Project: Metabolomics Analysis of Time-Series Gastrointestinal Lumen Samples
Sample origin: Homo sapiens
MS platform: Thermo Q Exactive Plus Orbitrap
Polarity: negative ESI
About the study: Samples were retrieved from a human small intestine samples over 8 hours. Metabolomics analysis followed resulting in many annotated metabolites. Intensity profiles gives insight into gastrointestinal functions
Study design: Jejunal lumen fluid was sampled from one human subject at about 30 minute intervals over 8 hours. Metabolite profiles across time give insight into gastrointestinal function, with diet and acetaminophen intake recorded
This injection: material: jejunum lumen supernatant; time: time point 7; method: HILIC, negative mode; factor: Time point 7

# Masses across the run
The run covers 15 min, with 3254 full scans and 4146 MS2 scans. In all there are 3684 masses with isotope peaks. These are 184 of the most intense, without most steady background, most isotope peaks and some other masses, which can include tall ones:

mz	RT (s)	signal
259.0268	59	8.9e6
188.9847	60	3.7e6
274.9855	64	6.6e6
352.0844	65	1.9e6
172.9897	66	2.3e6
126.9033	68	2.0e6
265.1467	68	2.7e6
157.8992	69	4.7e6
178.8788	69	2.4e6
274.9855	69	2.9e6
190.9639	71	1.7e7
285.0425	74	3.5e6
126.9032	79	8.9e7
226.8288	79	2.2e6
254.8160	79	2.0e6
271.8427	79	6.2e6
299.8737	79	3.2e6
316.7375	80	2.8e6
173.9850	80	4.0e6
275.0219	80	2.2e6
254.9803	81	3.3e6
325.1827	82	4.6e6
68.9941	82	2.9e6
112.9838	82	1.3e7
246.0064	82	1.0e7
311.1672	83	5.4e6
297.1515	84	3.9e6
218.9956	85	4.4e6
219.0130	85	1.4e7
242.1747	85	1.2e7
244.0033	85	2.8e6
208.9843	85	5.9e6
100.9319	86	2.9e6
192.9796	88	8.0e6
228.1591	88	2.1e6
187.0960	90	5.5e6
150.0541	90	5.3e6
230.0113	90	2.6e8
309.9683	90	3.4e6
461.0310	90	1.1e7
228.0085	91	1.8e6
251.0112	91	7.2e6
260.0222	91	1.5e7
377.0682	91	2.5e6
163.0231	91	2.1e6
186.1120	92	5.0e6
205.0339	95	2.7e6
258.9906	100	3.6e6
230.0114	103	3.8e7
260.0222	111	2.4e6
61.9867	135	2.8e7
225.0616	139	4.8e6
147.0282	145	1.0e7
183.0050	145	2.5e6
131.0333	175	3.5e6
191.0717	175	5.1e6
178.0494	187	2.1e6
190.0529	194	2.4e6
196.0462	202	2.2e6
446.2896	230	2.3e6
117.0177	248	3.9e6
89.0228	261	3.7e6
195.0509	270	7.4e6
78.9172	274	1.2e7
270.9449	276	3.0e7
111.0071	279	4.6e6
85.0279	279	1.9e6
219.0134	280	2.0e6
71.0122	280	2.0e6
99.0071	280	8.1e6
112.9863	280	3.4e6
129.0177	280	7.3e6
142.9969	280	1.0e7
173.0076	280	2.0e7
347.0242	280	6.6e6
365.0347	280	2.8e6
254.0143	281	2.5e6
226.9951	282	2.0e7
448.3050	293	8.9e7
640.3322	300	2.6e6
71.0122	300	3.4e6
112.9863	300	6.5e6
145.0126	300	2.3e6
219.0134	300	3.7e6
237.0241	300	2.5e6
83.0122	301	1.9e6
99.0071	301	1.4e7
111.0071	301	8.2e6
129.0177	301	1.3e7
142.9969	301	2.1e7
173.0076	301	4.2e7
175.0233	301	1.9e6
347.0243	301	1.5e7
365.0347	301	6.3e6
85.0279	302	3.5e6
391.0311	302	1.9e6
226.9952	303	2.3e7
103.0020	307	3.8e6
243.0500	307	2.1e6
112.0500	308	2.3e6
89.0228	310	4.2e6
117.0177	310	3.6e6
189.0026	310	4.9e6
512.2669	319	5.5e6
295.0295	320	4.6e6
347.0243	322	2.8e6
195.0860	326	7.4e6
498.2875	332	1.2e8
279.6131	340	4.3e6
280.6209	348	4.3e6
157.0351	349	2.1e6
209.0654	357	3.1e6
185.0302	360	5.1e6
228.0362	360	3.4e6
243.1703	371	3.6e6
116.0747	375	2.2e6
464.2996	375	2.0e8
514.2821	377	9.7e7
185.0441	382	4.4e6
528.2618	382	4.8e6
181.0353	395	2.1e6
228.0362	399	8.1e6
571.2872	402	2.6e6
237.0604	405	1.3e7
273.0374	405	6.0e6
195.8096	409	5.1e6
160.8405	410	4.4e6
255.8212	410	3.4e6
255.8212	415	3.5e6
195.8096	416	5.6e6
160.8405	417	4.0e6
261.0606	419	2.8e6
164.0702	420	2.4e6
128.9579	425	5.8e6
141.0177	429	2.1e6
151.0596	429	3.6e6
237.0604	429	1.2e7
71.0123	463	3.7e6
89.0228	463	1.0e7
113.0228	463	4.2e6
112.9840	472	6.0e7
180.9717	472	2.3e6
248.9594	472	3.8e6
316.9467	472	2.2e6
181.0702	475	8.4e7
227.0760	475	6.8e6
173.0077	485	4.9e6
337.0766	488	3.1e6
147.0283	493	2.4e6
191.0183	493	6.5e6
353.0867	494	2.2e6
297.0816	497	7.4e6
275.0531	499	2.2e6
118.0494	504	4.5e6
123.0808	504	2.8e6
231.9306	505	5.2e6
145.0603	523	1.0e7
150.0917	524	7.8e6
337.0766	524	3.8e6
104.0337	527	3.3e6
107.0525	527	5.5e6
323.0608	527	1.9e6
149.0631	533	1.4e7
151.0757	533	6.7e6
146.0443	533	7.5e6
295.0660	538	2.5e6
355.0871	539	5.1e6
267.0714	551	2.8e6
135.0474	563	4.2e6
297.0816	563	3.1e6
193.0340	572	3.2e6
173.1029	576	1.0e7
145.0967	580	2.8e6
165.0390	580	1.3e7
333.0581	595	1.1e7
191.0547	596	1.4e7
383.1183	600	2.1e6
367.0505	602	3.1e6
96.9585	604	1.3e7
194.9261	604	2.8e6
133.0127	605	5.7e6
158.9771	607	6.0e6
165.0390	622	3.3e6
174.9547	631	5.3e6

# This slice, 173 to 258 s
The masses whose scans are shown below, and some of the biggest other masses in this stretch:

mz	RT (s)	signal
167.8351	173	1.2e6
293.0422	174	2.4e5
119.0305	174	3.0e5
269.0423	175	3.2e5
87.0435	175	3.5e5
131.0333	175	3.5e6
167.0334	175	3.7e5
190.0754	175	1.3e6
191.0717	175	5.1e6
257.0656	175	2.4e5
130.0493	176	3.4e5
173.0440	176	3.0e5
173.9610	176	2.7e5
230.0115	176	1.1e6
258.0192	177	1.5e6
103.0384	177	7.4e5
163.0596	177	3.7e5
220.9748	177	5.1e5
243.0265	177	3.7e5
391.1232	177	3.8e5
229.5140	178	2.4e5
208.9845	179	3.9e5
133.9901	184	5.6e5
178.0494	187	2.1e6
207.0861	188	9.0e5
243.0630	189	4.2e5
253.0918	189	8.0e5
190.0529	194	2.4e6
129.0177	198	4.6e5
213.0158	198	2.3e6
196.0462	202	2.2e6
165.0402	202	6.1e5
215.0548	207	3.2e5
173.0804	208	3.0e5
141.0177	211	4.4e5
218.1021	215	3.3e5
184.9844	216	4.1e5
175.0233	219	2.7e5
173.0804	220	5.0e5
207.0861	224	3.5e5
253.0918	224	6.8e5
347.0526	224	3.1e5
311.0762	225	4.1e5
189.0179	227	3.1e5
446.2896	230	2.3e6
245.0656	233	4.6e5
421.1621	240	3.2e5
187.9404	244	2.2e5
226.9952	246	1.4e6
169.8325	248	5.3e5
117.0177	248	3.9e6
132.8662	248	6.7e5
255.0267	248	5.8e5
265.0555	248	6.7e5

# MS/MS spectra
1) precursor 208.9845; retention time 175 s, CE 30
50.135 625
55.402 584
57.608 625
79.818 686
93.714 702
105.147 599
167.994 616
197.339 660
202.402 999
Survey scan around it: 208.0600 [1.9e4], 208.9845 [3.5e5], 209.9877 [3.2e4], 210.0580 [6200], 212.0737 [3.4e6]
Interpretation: Best ion formula, uncertain: C6H6ClO6-. This ion alone may not settle the call. Some main peaks are unassigned, so the spectrum may be mixed.

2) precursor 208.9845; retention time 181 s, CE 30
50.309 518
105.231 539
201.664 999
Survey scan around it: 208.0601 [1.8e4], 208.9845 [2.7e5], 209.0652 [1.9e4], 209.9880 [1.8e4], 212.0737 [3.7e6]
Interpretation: Best ion formula, uncertain: C6H6ClO6-. This ion alone may not settle the call. Some main peaks are unassigned, so the spectrum may be mixed.

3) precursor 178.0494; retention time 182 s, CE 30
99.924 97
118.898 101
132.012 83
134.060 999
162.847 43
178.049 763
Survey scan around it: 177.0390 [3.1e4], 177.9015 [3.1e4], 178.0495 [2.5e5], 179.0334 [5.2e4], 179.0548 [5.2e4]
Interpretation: C9H8NO3-; most likely C9H9NO3 as [M-H]-. No structure assigned.
Fragment ions:
- m/z 134.060 C8H8NO- (loss of CO2)
- m/z 178.049 C9H8NO3- precursor
Candidates for C9H9NO3 [M-H]-, with the chance of each:
- 4-Acetamidobenzoic acid, CC(=O)Nc1ccc(C(=O)O)cc1, p=0.14
- Hippuric acid, O=C(O)CNC(=O)c1ccccc1, p=0.06
- other, p=0.80

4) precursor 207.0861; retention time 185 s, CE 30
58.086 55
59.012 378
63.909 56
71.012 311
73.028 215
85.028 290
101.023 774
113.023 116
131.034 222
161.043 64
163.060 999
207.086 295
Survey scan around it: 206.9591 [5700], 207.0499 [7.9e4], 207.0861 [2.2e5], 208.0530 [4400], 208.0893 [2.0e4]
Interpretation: C8H15O6-; most likely C8H16O6 as [M-H]-. No structure assigned.
Fragment ions:
- m/z 59.012 C2H3O2- (loss of C6H12O4)
- m/z 71.012 C3H3O2- (loss of C5H12O4)
- m/z 73.028 C3H5O2- (loss of C5H10O4)
- m/z 85.028 C4H5O2- (loss of C4H10O4)
- m/z 101.023 C4H5O3- (loss of C4H10O3)
- m/z 113.023 C5H5O3-
- m/z 131.034 C5H7O4- (loss of C3H8O2)
- m/z 161.043 C6H9O5- (loss of C2H6O)
- m/z 163.060 C6H11O5- (loss of C2H4O)
- m/z 207.086 C8H15O6- precursor
Candidates for C8H16O6 [M-H]-, with the chance of each:
- 6-ethenoxyhexane-1,2,3,4,5-pentol, C=COCC(O)C(O)C(O)C(O)CO, p=0.44
- CC1OCC(O)C(C(O)C(O)CO)O1, p=0.04
- 1-(1,3-dioxolan-2-yl)pentane-1,2,3,4-tetrol, CC(O)C(O)C(O)C(O)C1OCCO1, p=0.03
- other, p=0.49

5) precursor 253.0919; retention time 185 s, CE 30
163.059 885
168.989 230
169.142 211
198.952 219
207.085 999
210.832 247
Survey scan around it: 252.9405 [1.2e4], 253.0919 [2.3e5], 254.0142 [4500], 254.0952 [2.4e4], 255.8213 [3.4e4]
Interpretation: Elutes with scan 4, and the two masses fit one molecule, C8H16O6, as [M-H]- there and [M+HCOO]- here. The ion is then C9H17O8-.
Fragment ions:
- m/z 163.059 C6H11O5- (loss of C3H6O3)
- m/z 207.085 C8H15O6- (loss of CH2O2)

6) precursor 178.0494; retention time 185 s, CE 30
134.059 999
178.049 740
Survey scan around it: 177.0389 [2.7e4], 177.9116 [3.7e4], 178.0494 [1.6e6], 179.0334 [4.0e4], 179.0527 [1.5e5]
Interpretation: C9H8NO3-; most likely C9H9NO3 as [M-H]-. No structure assigned.
Fragment ions:
- m/z 134.059 C8H8NO- (loss of CO2)
- m/z 178.049 C9H8NO3- precursor
Candidates for C9H9NO3 [M-H]-, with the chance of each:
- 4-Acetamidobenzoic acid, CC(=O)Nc1ccc(C(=O)O)cc1, p=0.14
- Hippuric acid, O=C(O)CNC(=O)c1ccccc1, p=0.06
- other, p=0.80

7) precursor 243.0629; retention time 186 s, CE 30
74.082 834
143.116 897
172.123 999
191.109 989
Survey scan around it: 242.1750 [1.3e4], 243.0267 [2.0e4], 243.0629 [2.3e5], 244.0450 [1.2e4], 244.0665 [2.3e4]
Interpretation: Appears at about the same time as scan 4, and together they fit one molecule, C8H16O6, as [M-H]- there and [M+Cl]- here. That would make the ion C8H16ClO6-.

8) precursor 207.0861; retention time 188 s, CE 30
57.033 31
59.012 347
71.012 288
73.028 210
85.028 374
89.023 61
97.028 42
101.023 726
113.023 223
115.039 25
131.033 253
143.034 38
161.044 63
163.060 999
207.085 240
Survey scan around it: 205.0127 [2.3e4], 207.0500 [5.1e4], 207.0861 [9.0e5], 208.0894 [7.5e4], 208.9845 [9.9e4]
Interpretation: Composition C8H15O6-; not identified further.
Fragment ions:
- m/z 59.012 C2H3O2- (loss of C6H12O4)
- m/z 71.012 C3H3O2- (loss of C5H12O4)
- m/z 73.028 C3H5O2- (loss of C5H10O4)
- m/z 85.028 C4H5O2- (loss of C4H10O4)
- m/z 89.023 C3H5O3- (loss of C5H10O3)
- m/z 97.028 C5H5O2-
- m/z 101.023 C4H5O3- (loss of C4H10O3)
- m/z 113.023 C5H5O3-
- m/z 131.033 C5H7O4- (loss of C3H8O2)
- m/z 161.044 C6H9O5- (loss of C2H6O)
- m/z 163.060 C6H11O5- (loss of C2H4O)
- m/z 207.085 C8H15O6- precursor

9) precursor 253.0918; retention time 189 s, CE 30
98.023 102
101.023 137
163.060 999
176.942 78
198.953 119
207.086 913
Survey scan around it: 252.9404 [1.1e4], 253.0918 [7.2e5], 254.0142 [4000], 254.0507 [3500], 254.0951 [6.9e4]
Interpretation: Comes out with scan 4, and the two masses fit one molecule, C8H16O6, as [M-H]- there and [M+HCOO]- here. So this ion is probably C9H17O8-.
Fragment ions:
- m/z 101.023 C4H5O3- (loss of C5H12O5)
- m/z 163.060 C6H11O5- (loss of C3H6O3)
- m/z 207.086 C8H15O6- (loss of CH2O2)

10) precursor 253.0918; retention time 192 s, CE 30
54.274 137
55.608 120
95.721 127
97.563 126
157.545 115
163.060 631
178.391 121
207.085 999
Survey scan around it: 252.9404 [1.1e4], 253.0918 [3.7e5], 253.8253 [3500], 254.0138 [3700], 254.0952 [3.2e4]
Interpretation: Comes out with scan 4, and the two masses fit one molecule, C8H16O6, as [M-H]- there and [M+HCOO]- here. That would make the ion C9H17O8-.
Fragment ions:
- m/z 163.060 C6H11O5- (loss of C3H6O3)
- m/z 207.085 C8H15O6- (loss of CH2O2)

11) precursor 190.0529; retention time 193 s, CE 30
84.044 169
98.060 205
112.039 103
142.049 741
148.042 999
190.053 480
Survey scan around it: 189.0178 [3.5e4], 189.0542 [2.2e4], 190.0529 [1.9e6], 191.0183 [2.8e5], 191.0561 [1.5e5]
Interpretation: Level 2: N-acetyl-dl-methionine | C7H13NO3S | [M-H]- | CSCCC(N=C(C)O)C(=O)O. Class: Carboxylic acids and derivatives.
Fragment ions:
- m/z 84.044 C4H6NO- (loss of C3H6O2S)
- m/z 98.060 C5H8NO- (loss of C2H4O2S)
- m/z 112.039 C5H6NO2- (loss of C2H6OS)
- m/z 142.049 C6H8NO3- (loss of CH4S)
- m/z 148.042 C5H10NO2S- (loss of C2H2O)
- m/z 190.053 C7H12NO3S- precursor

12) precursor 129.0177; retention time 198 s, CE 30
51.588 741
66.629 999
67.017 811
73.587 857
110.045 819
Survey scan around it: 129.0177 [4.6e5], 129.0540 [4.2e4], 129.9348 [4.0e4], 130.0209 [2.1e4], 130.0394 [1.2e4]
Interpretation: Composition C5H5O4-; not identified further. May be an in-source fragment. Some main peaks are unassigned, so the spectrum may be mixed.

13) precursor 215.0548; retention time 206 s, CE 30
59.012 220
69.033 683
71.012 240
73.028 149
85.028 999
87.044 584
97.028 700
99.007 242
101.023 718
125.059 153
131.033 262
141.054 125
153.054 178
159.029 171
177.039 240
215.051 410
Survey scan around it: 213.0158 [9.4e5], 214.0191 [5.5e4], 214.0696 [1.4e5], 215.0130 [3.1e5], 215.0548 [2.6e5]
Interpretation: Composition C9H11O6-; not identified further.
Fragment ions:
- m/z 59.012 C2H3O2- (loss of C7H8O4)
- m/z 69.033 C4H5O- (loss of C5H6O5)
- m/z 71.012 C3H3O2- (loss of C6H8O4)
- m/z 73.028 C3H5O2- (loss of C6H6O4)
- m/z 85.028 C4H5O2- (loss of C5H6O4)
- m/z 87.044 C4H7O2- (loss of C5H4O4)
- m/z 97.028 C5H5O2- (loss of C4H6O4)
- m/z 99.007 C4H3O3- (loss of C5H8O3)
- m/z 101.023 C4H5O3- (loss of C5H6O3)
- m/z 125.059 C7H9O2- (loss of C2H2O4)
- m/z 131.033 C5H7O4- (loss of C4H4O2)
- m/z 141.054 C7H9O3- (loss of C2H2O3)
- m/z 153.054 C8H9O3- (loss of CH2O3)
- m/z 159.029 C6H7O5- (loss of C3H4O)
- m/z 177.039 C6H9O6- (loss of C3H2)

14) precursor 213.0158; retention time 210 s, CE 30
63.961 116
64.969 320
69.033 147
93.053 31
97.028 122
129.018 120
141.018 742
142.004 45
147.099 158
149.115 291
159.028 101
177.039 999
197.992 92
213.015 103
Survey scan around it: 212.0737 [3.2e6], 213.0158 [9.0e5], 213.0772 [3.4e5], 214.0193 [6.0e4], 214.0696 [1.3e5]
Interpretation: Composition C6H10ClO6-; not identified further.
Fragment ions:
- m/z 69.033 C4H5O- (loss of C2H5ClO5)
- m/z 97.028 C5H5O2-
- m/z 129.018 C5H5O4-
- m/z 141.018 C6H5O4-
- m/z 159.028 C6H7O5-
- m/z 177.039 C6H9O6- (loss of HCl)
- m/z 213.015 C6H10ClO6- precursor
Candidates, with the chance of each:
- Glucono-1,5-lactone, O=C1OC(CO)C(O)C(O)C1O as [M+Cl]-, p=0.08
- 1-chlorocyclohexane-1,2,3,4,5,6-hexol, OC1C(O)C(O)C(O)(Cl)C(O)C1O as [M-H]-, p=0.07
- myo-inosose-5, O=C1C(O)C(O)C(O)C(O)C1O as [M+Cl]-, p=0.04
- other, p=0.81

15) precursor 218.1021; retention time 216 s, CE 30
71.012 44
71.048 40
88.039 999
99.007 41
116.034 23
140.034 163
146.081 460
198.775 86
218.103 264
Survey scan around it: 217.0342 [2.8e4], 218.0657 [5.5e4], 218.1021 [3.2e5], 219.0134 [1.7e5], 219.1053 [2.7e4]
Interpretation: [M-H]- of C9H17NO5: pantothenic acid, CC(C)(CO)C(O)C(=O)NCCC(=O)O. Likely class: Organooxygen compounds.
Fragment ions:
- m/z 71.012 C3H3O2- (loss of C6H13NO3)
- m/z 88.039 C3H6NO2- (loss of C6H10O3)
- m/z 99.007 C4H3O3- (loss of C5H13NO2)
- m/z 140.034 C6H6NO3-
- m/z 146.081 C6H12NO3- from *NC(=O)C(O)C(C)(C)CO
- m/z 218.103 C9H16NO5- precursor
Candidates for C9H17NO5 [M-H]-, with the chance of each:
- pantothenic acid, CC(C)(CO)C(O)C(=O)NCCC(=O)O, p=0.95
- other, p=0.05

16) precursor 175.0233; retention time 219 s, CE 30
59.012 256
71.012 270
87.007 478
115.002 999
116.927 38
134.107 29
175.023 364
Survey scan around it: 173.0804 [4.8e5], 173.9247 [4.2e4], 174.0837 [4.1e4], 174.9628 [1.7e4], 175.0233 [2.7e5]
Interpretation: Composition C6H7O6-; not identified further. Likely class: Dihydrofurans.
Fragment ions:
- m/z 59.012 C2H3O2- (loss of C4H4O4)
- m/z 71.012 C3H3O2- (loss of C3H4O4)
- m/z 87.007 C3H3O3- (loss of C3H4O3)
- m/z 115.002 C4H3O4- (loss of C2H4O2)
- m/z 175.023 C6H7O6- precursor

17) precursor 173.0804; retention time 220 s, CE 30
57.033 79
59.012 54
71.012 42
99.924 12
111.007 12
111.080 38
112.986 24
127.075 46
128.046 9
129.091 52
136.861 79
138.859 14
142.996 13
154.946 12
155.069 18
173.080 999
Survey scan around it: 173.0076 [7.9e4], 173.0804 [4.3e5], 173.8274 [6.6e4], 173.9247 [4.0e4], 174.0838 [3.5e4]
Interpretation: Composition C8H13O4-; not identified further.
Fragment ions:
- m/z 57.033 C3H5O- (loss of C5H8O3)
- m/z 59.012 C2H3O2- (loss of C6H10O2)
- m/z 71.012 C3H3O2- (loss of C5H10O2)
- m/z 111.007 C5H3O3-
- m/z 111.080 C7H11O- (loss of CH2O3)
- m/z 127.075 C7H11O2- (loss of CH2O2)
- m/z 129.091 C7H13O2- (loss of CO2)
- m/z 155.069 C8H11O3- (loss of H2O)
- m/z 173.080 C8H13O4- precursor

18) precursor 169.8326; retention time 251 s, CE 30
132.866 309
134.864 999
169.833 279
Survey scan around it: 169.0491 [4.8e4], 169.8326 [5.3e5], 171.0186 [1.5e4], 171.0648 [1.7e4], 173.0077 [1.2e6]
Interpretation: Reads as inorganic or metal-containing ion. This scan alone may not settle the call.

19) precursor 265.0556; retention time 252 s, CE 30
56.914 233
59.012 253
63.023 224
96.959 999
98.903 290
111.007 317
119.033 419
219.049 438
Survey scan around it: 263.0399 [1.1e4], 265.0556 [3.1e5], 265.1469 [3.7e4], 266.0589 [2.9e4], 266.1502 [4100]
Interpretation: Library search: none. Formula candidates: C10H17O4S2- 0.40. Mass differences fit CH2O2 to 219.049. Low-mass fragments fit 59.012 C2H3O2-.

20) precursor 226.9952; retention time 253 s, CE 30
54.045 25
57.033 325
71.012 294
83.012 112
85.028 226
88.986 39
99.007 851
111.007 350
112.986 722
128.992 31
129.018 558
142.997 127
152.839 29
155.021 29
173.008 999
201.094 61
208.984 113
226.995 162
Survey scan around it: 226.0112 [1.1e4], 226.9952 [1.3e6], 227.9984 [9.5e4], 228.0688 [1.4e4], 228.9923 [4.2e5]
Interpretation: C6H8ClO7-; most likely C6H9ClO7 as [M-H]-. No structure assigned.
Fragment ions:
- m/z 57.033 C3H5O- (loss of C3H3ClO6)
- m/z 71.012 C3H3O2- (loss of C3H5ClO5)
- m/z 83.012 C4H3O2- (loss of C2H5ClO5)
- m/z 85.028 C4H5O2- (loss of C2H3ClO5)
- m/z 99.007 C4H3O3- (loss of C2H5ClO4)
- m/z 111.007 C5H3O3-
- m/z 112.986 C4HO4-
- m/z 129.018 C5H5O4- (loss of CH3ClO3)
- m/z 142.997 C5H3O5-
- m/z 173.008 C6H5O6-
- m/z 208.984 C6H6ClO6- (loss of H2O)
- m/z 226.995 C6H8ClO7- precursor
Candidates, with the chance of each:
- O=C1OC(C(O)CO)C2(O)OC12O as [M+Cl]-, p=0.08
- 5-[(1S)-1,2-dihydroxyethyl]-4-hydroperoxyoxolane-2,3-dione, O=C1OC(C(O)CO)C(OO)C1=O as [M+Cl]-, p=0.07
- 5-[(1S)-1,2-dihydroxyethyl]-3,3-dihydroxyoxolane-2,4-dione, O=C1OC(C(O)CO)C(=O)C1(O)O as [M+Cl]-, p=0.06
- O=C(O)C(O)C(O)C(Cl)C(O)C(=O)O as [M-H]- (in silico), p=0.04
- other, p=0.75

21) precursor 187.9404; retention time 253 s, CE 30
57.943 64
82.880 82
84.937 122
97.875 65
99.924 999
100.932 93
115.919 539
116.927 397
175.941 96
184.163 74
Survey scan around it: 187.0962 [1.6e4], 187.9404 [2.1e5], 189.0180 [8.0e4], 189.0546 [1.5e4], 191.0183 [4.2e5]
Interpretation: Reads as inorganic or metal-containing ion.

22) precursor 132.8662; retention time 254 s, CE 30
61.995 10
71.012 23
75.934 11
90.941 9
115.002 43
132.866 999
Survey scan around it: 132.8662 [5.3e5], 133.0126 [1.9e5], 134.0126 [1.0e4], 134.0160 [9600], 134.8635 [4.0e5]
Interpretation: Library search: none. Formula: undetermined.

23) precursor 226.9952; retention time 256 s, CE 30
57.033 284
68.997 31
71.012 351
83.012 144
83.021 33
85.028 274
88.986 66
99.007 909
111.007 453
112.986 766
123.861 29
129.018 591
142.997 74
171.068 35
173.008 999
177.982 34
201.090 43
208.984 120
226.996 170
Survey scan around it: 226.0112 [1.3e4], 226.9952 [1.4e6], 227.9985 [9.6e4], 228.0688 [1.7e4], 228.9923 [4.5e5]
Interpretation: C6H8ClO7-; most likely C6H9ClO7 as [M-H]-. No structure assigned.
Fragment ions:
- m/z 57.033 C3H5O- (loss of C3H3ClO6)
- m/z 71.012 C3H3O2- (loss of C3H5ClO5)
- m/z 83.012 C4H3O2- (loss of C2H5ClO5)
- m/z 85.028 C4H5O2- (loss of C2H3ClO5)
- m/z 88.986 C2HO4- (loss of C4H7ClO3)
- m/z 99.007 C4H3O3- (loss of C2H5ClO4)
- m/z 111.007 C5H3O3-
- m/z 112.986 C4HO4-
- m/z 129.018 C5H5O4- (loss of CH3ClO3)
- m/z 142.997 C5H3O5-
- m/z 173.008 C6H5O6-
- m/z 208.984 C6H6ClO6- (loss of H2O)
- m/z 226.996 C6H8ClO7- precursor
Candidates, with the chance of each:
- O=C1OC(C(O)CO)C2(O)OC12O as [M+Cl]-, p=0.08
- 5-[(1S)-1,2-dihydroxyethyl]-4-hydroperoxyoxolane-2,3-dione, O=C1OC(C(O)CO)C(OO)C1=O as [M+Cl]-, p=0.07
- 5-[(1S)-1,2-dihydroxyethyl]-3,3-dihydroxyoxolane-2,4-dione, O=C1OC(C(O)CO)C(=O)C1(O)O as [M+Cl]-, p=0.06
- O=C(O)C(O)C(O)C(Cl)C(O)C(=O)O as [M-H]- (in silico), p=0.04
- other, p=0.75

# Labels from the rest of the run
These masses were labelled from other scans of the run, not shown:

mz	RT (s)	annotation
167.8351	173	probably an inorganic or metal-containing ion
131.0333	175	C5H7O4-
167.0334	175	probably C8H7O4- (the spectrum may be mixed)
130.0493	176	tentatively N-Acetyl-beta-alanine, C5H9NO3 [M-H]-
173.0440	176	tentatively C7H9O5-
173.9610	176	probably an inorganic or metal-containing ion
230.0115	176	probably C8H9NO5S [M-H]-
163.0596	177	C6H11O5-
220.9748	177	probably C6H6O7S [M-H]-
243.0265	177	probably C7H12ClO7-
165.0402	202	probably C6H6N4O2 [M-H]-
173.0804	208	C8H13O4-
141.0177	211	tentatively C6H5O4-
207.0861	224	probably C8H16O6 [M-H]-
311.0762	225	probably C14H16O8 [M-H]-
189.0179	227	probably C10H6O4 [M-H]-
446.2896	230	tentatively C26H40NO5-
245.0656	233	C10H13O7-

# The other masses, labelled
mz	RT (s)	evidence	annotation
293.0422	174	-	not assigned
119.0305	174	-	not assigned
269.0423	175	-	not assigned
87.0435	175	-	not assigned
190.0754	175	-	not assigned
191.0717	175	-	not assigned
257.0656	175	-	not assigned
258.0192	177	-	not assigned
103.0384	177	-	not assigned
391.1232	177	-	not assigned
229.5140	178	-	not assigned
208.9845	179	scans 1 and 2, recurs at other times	tentatively C6H6ClO6- (the spectrum may be mixed) (perhaps background, or a peak's tail)
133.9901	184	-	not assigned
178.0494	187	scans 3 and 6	probably C9H9NO3 [M-H]-
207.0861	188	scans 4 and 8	probably C8H16O6 [M-H]-
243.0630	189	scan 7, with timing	probably [M+Cl]- of the molecule that gives 207.0861 (C8H16O6)
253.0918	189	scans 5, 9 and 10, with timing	probably [M+HCOO]- of the molecule that gives 207.0861 (C8H16O6)
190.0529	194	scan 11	putatively N-acetyl-dl-methionine, C7H13NO3S [M-H]-
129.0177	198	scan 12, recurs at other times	probably C5H5O4- (the spectrum may be mixed) (perhaps background, or a peak's tail)
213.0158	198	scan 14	C6H10ClO6-
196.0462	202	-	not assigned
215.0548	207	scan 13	C9H11O6-
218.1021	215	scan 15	pantothenic acid, C9H17NO5 [M-H]-
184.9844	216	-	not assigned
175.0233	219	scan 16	C6H7O6-
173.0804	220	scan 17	C8H13O4-
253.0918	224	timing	probably [M+HCOO]- of the molecule that gives 207.0861 (C8H16O6)
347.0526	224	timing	probably [M+Cl]- of the molecule that gives 311.0762 (C14H16O8)
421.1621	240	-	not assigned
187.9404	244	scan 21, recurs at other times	probably an inorganic or metal-containing ion (perhaps background, or a peak's tail)
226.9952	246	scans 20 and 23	probably C6H9ClO7 [M-H]-
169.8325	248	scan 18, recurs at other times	probably an inorganic or metal-containing ion (perhaps background, or a peak's tail)
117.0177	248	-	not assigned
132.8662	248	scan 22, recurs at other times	not assigned (perhaps background, or a peak's tail)
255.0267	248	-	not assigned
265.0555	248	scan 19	not assigned

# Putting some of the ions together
- At 188 s, 3 masses probably come from one molecule, C8H16O6: 207.0861 [M-H]-, 253.0918 [M+HCOO]- and 243.0630 [M+Cl]-.
- At 224 s, 2 masses probably come from one molecule, C8H16O6: 207.0861 [M-H]- and 253.0918 [M+HCOO]-.
- At 225 s, 2 masses probably come from one molecule, C14H16O8: 311.0762 [M-H]- and 347.0526 [M+Cl]-.